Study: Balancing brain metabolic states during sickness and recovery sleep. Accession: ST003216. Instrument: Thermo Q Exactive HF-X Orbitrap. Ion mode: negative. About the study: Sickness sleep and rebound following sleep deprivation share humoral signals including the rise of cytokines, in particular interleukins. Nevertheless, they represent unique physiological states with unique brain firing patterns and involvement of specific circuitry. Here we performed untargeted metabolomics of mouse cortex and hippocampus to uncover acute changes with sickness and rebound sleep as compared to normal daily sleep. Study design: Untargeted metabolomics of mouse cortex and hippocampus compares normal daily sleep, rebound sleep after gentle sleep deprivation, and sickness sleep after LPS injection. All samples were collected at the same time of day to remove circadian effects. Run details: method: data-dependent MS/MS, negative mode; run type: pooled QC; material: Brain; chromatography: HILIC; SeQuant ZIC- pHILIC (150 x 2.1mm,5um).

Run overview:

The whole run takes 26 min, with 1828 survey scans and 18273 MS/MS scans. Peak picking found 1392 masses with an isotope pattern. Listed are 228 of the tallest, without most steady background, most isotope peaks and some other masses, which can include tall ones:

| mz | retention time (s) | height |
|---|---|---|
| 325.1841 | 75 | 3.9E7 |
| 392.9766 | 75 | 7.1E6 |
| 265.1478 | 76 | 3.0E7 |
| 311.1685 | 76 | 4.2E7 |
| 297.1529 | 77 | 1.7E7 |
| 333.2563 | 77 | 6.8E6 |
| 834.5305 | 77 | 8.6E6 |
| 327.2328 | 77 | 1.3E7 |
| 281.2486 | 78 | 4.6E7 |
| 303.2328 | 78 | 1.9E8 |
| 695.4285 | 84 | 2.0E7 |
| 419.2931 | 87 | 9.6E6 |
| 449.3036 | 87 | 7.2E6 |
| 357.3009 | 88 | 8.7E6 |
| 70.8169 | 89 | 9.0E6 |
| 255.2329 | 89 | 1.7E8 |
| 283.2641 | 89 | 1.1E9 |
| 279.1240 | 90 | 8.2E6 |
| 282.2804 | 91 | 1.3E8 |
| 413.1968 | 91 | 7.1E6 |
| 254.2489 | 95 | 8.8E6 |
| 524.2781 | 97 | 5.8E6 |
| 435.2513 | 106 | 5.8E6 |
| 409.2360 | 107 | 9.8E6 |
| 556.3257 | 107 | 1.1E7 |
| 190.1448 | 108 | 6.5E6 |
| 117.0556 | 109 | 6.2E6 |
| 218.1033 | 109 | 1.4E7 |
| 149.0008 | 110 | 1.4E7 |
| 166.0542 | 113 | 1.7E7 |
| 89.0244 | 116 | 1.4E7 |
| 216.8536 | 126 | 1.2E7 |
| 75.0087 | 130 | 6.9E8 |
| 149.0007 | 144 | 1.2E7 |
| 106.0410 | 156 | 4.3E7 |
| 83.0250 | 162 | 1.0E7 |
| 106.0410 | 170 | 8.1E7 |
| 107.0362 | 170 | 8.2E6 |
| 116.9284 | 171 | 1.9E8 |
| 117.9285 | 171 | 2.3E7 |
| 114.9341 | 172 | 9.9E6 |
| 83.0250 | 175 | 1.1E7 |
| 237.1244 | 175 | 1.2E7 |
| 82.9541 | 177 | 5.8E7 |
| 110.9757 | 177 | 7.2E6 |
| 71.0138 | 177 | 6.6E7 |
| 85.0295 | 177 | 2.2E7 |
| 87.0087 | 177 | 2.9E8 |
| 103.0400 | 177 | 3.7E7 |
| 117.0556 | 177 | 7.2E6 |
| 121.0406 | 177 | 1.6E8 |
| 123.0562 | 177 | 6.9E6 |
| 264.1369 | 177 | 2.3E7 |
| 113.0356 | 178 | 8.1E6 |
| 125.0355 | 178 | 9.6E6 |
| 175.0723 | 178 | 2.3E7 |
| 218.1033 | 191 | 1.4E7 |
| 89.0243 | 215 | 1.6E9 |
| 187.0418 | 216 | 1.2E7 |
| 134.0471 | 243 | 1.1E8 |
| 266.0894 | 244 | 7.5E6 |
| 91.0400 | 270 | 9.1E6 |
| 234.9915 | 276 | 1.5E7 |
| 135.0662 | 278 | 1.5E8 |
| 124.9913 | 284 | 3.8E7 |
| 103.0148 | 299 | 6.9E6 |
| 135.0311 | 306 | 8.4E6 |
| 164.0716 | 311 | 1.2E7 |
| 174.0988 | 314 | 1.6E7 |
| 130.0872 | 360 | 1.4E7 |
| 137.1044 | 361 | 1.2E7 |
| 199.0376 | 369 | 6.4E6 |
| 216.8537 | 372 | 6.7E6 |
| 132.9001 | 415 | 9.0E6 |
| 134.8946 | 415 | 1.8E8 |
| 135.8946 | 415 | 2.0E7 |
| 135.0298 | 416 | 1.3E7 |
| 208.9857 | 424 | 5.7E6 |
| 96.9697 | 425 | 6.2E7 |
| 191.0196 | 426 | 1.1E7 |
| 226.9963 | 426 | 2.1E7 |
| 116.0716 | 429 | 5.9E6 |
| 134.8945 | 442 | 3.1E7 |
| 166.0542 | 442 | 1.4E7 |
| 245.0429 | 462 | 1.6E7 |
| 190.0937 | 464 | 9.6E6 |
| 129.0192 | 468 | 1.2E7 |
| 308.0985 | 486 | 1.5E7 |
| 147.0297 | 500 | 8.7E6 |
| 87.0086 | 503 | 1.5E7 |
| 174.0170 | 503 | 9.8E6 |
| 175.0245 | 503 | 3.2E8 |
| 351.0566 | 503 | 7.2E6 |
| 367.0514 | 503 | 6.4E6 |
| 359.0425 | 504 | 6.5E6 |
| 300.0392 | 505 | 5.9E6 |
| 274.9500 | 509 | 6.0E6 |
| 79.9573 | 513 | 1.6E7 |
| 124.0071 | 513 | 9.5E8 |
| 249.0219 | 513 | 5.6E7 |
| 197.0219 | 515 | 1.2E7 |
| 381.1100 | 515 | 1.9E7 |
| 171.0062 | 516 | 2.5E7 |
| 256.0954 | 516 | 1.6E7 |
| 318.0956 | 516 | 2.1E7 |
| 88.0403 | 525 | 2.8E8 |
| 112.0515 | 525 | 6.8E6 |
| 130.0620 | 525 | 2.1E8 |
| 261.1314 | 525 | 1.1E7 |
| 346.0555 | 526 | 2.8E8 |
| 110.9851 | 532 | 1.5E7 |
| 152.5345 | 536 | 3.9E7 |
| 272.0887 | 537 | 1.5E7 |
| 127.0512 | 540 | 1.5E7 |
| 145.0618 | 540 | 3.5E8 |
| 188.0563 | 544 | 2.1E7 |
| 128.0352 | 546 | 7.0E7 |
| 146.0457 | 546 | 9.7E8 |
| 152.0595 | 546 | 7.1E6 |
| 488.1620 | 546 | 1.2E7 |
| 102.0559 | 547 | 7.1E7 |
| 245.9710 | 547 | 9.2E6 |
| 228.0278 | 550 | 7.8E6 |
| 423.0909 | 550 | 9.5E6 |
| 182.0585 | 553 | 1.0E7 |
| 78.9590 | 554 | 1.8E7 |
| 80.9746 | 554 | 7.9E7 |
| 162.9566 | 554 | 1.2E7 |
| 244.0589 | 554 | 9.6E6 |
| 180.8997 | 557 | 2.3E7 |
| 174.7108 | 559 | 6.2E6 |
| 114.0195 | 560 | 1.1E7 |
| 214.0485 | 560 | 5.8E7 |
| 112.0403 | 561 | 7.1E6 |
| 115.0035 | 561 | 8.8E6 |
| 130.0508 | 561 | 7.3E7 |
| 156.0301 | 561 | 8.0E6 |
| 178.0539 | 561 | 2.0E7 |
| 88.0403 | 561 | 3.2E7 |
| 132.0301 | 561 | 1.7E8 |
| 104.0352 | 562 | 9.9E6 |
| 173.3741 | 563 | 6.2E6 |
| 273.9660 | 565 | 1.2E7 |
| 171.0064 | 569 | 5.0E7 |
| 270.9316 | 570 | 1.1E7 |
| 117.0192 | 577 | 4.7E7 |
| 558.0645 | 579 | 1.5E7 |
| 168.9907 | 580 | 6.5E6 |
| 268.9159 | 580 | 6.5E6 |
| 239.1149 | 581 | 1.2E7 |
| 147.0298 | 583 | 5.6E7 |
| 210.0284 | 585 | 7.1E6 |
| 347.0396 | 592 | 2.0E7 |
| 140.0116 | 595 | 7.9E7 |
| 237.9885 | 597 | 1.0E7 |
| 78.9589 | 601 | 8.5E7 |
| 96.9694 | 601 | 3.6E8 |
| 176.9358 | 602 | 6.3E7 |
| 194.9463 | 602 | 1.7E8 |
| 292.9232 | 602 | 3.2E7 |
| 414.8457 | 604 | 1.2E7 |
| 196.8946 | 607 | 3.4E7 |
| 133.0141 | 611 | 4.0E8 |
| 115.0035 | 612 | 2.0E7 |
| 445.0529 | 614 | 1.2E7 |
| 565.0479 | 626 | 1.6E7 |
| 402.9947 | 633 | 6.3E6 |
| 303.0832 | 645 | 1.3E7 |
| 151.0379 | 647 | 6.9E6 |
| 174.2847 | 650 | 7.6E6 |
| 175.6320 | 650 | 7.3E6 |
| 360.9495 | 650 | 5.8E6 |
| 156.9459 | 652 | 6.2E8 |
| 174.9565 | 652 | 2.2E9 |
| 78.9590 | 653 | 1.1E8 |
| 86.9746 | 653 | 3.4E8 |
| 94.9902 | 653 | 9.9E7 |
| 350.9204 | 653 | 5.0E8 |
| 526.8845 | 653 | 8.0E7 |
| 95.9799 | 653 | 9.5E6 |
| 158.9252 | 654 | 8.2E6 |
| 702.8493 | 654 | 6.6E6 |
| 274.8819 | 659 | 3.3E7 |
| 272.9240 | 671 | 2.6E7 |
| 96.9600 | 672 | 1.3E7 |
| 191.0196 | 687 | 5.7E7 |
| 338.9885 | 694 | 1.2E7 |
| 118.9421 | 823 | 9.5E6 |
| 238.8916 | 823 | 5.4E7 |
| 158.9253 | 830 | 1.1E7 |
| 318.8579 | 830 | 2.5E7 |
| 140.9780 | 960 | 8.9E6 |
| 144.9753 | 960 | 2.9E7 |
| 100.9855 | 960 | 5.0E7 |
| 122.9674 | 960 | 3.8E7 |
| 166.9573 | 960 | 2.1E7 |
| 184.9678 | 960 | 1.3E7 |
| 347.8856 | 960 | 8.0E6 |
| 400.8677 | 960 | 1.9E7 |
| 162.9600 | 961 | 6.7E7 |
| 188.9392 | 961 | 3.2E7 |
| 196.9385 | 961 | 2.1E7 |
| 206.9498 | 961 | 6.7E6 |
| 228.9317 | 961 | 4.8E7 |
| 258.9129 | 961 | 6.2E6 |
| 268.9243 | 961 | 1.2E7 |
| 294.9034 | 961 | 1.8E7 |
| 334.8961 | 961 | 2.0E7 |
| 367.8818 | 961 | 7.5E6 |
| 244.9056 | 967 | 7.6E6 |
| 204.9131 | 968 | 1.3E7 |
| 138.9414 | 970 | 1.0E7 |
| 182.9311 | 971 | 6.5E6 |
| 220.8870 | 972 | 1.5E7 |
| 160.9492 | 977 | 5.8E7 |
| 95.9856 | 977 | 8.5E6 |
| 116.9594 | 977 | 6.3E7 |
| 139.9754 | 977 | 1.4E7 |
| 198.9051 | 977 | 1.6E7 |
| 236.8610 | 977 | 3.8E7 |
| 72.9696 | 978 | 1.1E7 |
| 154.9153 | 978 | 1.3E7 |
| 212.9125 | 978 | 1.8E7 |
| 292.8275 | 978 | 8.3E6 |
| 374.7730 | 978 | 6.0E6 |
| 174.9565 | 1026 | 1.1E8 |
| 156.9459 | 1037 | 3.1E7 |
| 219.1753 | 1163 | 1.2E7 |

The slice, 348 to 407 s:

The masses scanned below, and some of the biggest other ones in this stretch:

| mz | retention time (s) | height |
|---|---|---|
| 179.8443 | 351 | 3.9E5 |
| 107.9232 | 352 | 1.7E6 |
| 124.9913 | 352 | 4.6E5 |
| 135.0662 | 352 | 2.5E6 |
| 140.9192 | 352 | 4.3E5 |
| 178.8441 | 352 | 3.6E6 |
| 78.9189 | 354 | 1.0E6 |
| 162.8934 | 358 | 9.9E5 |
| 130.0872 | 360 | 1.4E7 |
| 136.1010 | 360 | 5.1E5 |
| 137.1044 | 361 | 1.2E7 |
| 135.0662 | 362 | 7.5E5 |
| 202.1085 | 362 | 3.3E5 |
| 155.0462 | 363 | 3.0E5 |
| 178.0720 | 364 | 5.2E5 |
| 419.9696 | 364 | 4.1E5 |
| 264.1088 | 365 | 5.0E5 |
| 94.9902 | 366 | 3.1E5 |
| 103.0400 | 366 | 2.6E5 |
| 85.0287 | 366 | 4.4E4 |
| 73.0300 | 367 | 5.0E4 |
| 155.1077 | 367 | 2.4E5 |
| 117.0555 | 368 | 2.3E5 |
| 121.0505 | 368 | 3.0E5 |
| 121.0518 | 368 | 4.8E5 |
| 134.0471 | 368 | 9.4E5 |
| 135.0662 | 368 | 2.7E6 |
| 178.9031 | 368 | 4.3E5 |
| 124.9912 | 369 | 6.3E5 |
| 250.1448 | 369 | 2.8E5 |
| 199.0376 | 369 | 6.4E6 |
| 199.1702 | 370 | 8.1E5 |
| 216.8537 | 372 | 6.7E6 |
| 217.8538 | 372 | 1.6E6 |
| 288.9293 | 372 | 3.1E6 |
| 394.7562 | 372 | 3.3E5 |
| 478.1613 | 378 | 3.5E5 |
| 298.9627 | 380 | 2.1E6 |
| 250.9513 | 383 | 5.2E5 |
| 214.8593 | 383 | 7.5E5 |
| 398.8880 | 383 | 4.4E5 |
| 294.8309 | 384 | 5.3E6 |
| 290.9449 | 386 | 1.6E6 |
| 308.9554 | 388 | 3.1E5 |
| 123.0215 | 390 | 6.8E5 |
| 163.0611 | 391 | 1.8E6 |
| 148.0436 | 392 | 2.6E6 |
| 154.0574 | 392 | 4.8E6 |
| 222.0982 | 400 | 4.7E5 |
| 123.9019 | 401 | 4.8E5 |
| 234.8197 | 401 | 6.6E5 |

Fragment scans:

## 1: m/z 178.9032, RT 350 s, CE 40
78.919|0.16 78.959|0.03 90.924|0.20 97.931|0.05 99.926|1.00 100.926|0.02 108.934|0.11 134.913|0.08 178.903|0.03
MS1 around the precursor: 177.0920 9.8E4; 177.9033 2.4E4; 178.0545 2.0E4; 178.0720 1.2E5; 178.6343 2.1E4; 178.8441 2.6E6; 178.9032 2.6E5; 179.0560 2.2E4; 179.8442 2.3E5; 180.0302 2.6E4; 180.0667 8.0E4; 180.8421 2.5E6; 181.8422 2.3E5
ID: Reads as inorganic or metal-containing ion. (p = 0.80) The spectrum may be mixed.

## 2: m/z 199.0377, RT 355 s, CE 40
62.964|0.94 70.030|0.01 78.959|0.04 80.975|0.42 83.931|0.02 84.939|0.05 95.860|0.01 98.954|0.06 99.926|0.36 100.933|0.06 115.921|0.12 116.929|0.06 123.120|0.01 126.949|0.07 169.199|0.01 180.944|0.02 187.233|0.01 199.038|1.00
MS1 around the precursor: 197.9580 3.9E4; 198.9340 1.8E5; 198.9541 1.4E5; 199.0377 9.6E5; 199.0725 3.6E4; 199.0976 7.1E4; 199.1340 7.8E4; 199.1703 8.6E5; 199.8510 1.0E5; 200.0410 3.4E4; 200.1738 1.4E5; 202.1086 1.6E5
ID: Composition C5H12O6P-; not identified further. (p = 0.95).
Annotated peaks: m/z 199.038 C5H12O6P- (precursor) | m/z 80.975 H2O3P- | m/z 78.959 O3P-

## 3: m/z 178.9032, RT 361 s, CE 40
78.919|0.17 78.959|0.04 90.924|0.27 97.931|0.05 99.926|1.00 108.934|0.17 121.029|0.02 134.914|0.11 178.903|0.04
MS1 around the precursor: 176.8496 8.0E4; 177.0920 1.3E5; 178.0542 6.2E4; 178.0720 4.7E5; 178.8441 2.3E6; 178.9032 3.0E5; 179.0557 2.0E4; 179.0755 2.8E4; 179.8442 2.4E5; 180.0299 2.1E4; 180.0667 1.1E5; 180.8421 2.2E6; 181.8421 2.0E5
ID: Reads as inorganic or metal-containing ion. (p = 0.80) The spectrum may be mixed.

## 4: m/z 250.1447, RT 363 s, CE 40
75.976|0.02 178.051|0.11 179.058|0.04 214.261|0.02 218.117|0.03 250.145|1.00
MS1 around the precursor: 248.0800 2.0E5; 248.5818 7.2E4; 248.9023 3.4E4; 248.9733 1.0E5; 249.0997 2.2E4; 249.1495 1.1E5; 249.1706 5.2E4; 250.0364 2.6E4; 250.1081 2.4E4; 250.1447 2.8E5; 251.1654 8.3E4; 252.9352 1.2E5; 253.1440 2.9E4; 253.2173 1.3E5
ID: Composition C14H20NO3-; not identified further. (p = 0.94).
Annotated peaks: m/z 250.145 C14H20NO3- (precursor) | m/z 179.058 C9H9NO3-• | m/z 178.051 C9H8NO3- loss of C5H12

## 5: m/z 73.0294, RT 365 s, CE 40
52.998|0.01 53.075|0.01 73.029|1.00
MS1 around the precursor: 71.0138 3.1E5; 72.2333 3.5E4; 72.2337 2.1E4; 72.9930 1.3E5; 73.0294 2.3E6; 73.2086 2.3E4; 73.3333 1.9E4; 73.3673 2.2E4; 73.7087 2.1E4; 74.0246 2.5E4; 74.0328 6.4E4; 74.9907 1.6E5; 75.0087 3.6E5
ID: Composition C3H5O2-; not identified further. May be an in-source fragment.

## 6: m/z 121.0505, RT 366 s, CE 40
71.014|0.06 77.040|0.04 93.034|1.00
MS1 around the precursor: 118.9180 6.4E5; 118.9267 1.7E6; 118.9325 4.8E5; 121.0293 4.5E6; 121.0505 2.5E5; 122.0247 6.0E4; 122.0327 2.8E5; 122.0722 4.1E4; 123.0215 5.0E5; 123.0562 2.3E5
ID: Composition C4H9O4-; not identified further. This ion alone may not settle the call. The spectrum may be mixed.

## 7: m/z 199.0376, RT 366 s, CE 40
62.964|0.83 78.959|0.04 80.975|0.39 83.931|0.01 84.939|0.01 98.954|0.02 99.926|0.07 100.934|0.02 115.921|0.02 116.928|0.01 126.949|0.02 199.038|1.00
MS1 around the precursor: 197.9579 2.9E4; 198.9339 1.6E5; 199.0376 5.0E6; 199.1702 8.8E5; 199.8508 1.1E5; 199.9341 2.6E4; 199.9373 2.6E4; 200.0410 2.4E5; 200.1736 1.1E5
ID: Ion formula probably C5H12O6P-. (p = 0.69).
Chance of each structure for C5H13O6P [M-H]-: 24% OCC(CO)(CO)COP(O)O | 76% none of these
Annotated peaks: m/z 199.038 C5H12O6P- (precursor) | m/z 80.975 H2O3P- | m/z 78.959 O3P-

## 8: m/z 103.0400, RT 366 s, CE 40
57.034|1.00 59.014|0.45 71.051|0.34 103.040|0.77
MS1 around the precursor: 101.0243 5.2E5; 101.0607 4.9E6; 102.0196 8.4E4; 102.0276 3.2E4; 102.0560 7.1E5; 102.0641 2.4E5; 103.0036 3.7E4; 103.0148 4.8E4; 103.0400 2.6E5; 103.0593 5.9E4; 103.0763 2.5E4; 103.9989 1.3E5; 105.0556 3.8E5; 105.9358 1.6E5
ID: Composition C4H7O3-; not identified further. (p = 1.00).
Annotated peaks: m/z 103.040 C4H7O3- (precursor) | m/z 59.014 C2H3O2- loss of C2H4O | m/z 57.034 C3H5O- loss of CH2O2

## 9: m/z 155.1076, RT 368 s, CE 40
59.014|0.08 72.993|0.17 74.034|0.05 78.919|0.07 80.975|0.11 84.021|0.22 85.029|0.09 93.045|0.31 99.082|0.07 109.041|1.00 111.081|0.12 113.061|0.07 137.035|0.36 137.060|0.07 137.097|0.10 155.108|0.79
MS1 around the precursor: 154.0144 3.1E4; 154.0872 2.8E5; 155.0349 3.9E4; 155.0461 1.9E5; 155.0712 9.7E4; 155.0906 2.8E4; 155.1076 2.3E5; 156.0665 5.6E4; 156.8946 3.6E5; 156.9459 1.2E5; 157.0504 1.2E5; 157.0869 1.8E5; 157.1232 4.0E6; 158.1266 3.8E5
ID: Ion formula probably C9H15O2-. The spectrum may be mixed.

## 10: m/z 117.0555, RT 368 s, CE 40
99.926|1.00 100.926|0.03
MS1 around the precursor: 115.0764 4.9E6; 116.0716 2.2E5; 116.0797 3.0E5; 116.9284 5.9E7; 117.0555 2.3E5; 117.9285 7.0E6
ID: Ion formula probably C5H9O3-. This ion alone may not settle the call. The spectrum may be mixed.

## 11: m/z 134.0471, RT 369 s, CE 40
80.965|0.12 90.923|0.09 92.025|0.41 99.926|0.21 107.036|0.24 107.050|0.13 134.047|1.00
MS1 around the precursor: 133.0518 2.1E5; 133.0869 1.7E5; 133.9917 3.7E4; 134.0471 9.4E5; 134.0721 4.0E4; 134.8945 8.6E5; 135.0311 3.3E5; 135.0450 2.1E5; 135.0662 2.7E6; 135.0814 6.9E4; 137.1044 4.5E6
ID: Composition C5H4N5-; not identified further. This scan alone may not settle the call. (p = 0.98).
Annotated peaks: m/z 134.047 C5H4N5- (precursor) | m/z 107.036 C4H3N4- loss of HCN | m/z 92.025 C4H2N3- loss of CH2N2

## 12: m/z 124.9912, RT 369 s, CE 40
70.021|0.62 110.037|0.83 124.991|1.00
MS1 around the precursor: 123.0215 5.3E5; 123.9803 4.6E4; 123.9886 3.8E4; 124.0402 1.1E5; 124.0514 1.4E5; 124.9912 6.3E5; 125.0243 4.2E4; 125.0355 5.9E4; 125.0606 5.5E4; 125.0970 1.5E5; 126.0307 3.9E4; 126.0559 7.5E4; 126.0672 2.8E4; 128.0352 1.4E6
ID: Ion formula probably C2H5O4S-. This ion alone may not settle the call.

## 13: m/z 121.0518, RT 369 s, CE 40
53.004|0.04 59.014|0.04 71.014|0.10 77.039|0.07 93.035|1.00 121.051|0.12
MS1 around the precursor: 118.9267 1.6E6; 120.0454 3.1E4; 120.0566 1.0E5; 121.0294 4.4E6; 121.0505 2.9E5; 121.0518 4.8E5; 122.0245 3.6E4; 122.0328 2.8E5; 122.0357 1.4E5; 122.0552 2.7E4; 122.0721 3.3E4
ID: No confident formula. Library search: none. The spectrum may be mixed.

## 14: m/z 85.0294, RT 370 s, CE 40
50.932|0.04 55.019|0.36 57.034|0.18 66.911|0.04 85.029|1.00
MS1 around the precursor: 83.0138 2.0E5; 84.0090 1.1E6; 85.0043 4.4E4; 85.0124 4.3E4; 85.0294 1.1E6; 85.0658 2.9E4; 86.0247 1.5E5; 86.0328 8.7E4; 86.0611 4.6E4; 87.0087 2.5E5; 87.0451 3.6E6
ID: Ion C4H5O2-, likely [M-H]- of C4H6O2; structure open. (p = 0.97).
Chance of each structure for C4H6O2 [M-H]-: 17% Cyclopropane carboxylic acid, O=C(O)C1CC1 | 6% 3-methyl-2H-oxet-4-ol, CC1=C(O)OC1 | 4% ethylglyoxal, CCC(=O)C=O | 73% none of these
Annotated peaks: m/z 85.029 C4H5O2- (precursor) | m/z 57.034 C3H5O- loss of CO | m/z 55.019 C3H3O- loss of CH2O

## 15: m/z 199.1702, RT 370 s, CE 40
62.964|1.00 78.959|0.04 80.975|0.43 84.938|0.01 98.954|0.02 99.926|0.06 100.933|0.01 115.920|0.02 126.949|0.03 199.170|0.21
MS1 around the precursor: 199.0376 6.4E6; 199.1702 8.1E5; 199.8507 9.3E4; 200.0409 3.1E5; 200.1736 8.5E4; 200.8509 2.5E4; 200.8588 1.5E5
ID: Ion C12H23O2-, likely [M-H]- of C12H24O2; structure open. Some main peaks are unassigned, so the spectrum may be mixed. The spectrum may be mixed.

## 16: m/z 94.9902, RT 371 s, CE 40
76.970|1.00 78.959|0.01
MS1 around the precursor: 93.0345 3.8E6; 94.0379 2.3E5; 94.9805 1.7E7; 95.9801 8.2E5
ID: Ion formula probably CH4O3P-. Some main peaks are unassigned, so the spectrum may be mixed. The spectrum may be mixed.

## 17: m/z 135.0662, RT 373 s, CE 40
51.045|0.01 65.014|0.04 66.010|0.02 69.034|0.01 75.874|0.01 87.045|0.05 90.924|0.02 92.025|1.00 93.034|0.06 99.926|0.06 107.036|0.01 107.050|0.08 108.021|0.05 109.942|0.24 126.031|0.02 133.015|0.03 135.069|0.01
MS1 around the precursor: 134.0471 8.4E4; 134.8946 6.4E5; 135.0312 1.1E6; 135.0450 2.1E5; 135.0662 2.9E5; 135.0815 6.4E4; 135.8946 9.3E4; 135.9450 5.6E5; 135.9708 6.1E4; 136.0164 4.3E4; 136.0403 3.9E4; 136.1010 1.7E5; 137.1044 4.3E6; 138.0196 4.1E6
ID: Composition C5H11O4-; not identified further. The spectrum may be mixed.

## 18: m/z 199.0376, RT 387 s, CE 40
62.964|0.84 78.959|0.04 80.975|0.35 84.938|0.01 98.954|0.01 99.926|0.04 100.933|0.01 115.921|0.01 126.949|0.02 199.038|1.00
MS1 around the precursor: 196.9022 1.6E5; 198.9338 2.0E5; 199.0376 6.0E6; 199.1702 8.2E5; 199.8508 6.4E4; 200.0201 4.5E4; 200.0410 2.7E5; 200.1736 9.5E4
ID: Ion formula probably C5H12O6P-. (p = 0.69).
Chance of each structure for C5H13O6P [M-H]-: 24% OCC(CO)(CO)COP(O)O | 76% none of these
Annotated peaks: m/z 199.038 C5H12O6P- (precursor) | m/z 80.975 H2O3P- | m/z 78.959 O3P-

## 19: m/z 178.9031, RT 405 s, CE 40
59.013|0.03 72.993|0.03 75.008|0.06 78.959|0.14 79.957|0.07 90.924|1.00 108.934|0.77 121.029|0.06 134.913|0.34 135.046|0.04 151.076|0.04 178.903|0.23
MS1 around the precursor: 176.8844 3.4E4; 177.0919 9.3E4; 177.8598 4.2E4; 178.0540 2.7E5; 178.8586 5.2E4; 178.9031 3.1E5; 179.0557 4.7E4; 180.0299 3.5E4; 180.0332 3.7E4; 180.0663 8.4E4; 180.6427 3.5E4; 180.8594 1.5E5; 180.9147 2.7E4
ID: Reads as inorganic or metal-containing ion. (p = 0.80)

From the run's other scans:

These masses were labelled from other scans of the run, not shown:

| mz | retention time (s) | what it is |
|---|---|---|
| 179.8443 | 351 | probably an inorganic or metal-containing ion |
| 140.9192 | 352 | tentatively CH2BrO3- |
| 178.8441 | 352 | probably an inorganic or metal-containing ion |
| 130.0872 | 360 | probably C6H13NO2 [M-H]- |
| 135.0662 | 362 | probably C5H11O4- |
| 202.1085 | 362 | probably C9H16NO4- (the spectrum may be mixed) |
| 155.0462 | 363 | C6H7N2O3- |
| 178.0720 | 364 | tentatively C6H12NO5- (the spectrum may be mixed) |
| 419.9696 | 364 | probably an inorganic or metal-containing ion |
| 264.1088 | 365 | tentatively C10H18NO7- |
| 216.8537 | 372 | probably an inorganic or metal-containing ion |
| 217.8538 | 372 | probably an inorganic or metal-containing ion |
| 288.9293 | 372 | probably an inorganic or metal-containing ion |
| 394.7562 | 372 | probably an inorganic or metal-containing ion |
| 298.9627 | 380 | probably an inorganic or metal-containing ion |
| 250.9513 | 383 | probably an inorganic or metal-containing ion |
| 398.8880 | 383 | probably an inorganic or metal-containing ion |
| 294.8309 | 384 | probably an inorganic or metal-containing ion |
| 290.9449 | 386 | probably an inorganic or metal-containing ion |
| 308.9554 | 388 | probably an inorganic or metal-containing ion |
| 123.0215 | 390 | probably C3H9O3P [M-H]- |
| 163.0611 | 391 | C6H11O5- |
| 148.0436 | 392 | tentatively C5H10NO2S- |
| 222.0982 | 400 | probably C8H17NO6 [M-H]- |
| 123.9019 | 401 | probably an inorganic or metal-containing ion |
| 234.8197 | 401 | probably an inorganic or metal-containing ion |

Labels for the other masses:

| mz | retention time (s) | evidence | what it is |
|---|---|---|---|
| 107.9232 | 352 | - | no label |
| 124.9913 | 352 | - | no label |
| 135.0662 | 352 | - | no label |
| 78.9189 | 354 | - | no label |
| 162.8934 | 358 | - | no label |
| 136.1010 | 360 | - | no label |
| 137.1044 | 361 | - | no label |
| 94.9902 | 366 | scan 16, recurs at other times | tentatively CH4O3P- (the spectrum may be mixed) (perhaps background, or a peak's tail) |
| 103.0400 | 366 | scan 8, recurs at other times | C4H7O3- (perhaps background, or a peak's tail) |
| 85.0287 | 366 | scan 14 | probably C4H6O2 [M-H]- |
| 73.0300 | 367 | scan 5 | probably C3H5O2- |
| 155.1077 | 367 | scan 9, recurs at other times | tentatively C9H15O2- (the spectrum may be mixed) (perhaps background, or a peak's tail) |
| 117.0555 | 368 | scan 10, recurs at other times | tentatively C5H9O3- (the spectrum may be mixed) (perhaps background, or a peak's tail) |
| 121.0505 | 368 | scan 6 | probably C4H9O4- (the spectrum may be mixed) |
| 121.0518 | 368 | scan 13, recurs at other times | no label (perhaps background, or a peak's tail) |
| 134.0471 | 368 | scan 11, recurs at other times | probably C5H4N5- (perhaps background, or a peak's tail) |
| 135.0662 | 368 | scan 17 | probably C5H11O4- (the spectrum may be mixed) |
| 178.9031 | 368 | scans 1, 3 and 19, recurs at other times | probably an inorganic or metal-containing ion (perhaps background, or a peak's tail) |
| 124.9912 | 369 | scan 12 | tentatively C2H5O4S- |
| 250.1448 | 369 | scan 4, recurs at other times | C14H20NO3- (perhaps background, or a peak's tail) |
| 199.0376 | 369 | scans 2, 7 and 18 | C5H12O6P- |
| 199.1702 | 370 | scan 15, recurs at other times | probably C12H24O2 [M-H]- (the spectrum may be mixed) (perhaps background, or a peak's tail) |
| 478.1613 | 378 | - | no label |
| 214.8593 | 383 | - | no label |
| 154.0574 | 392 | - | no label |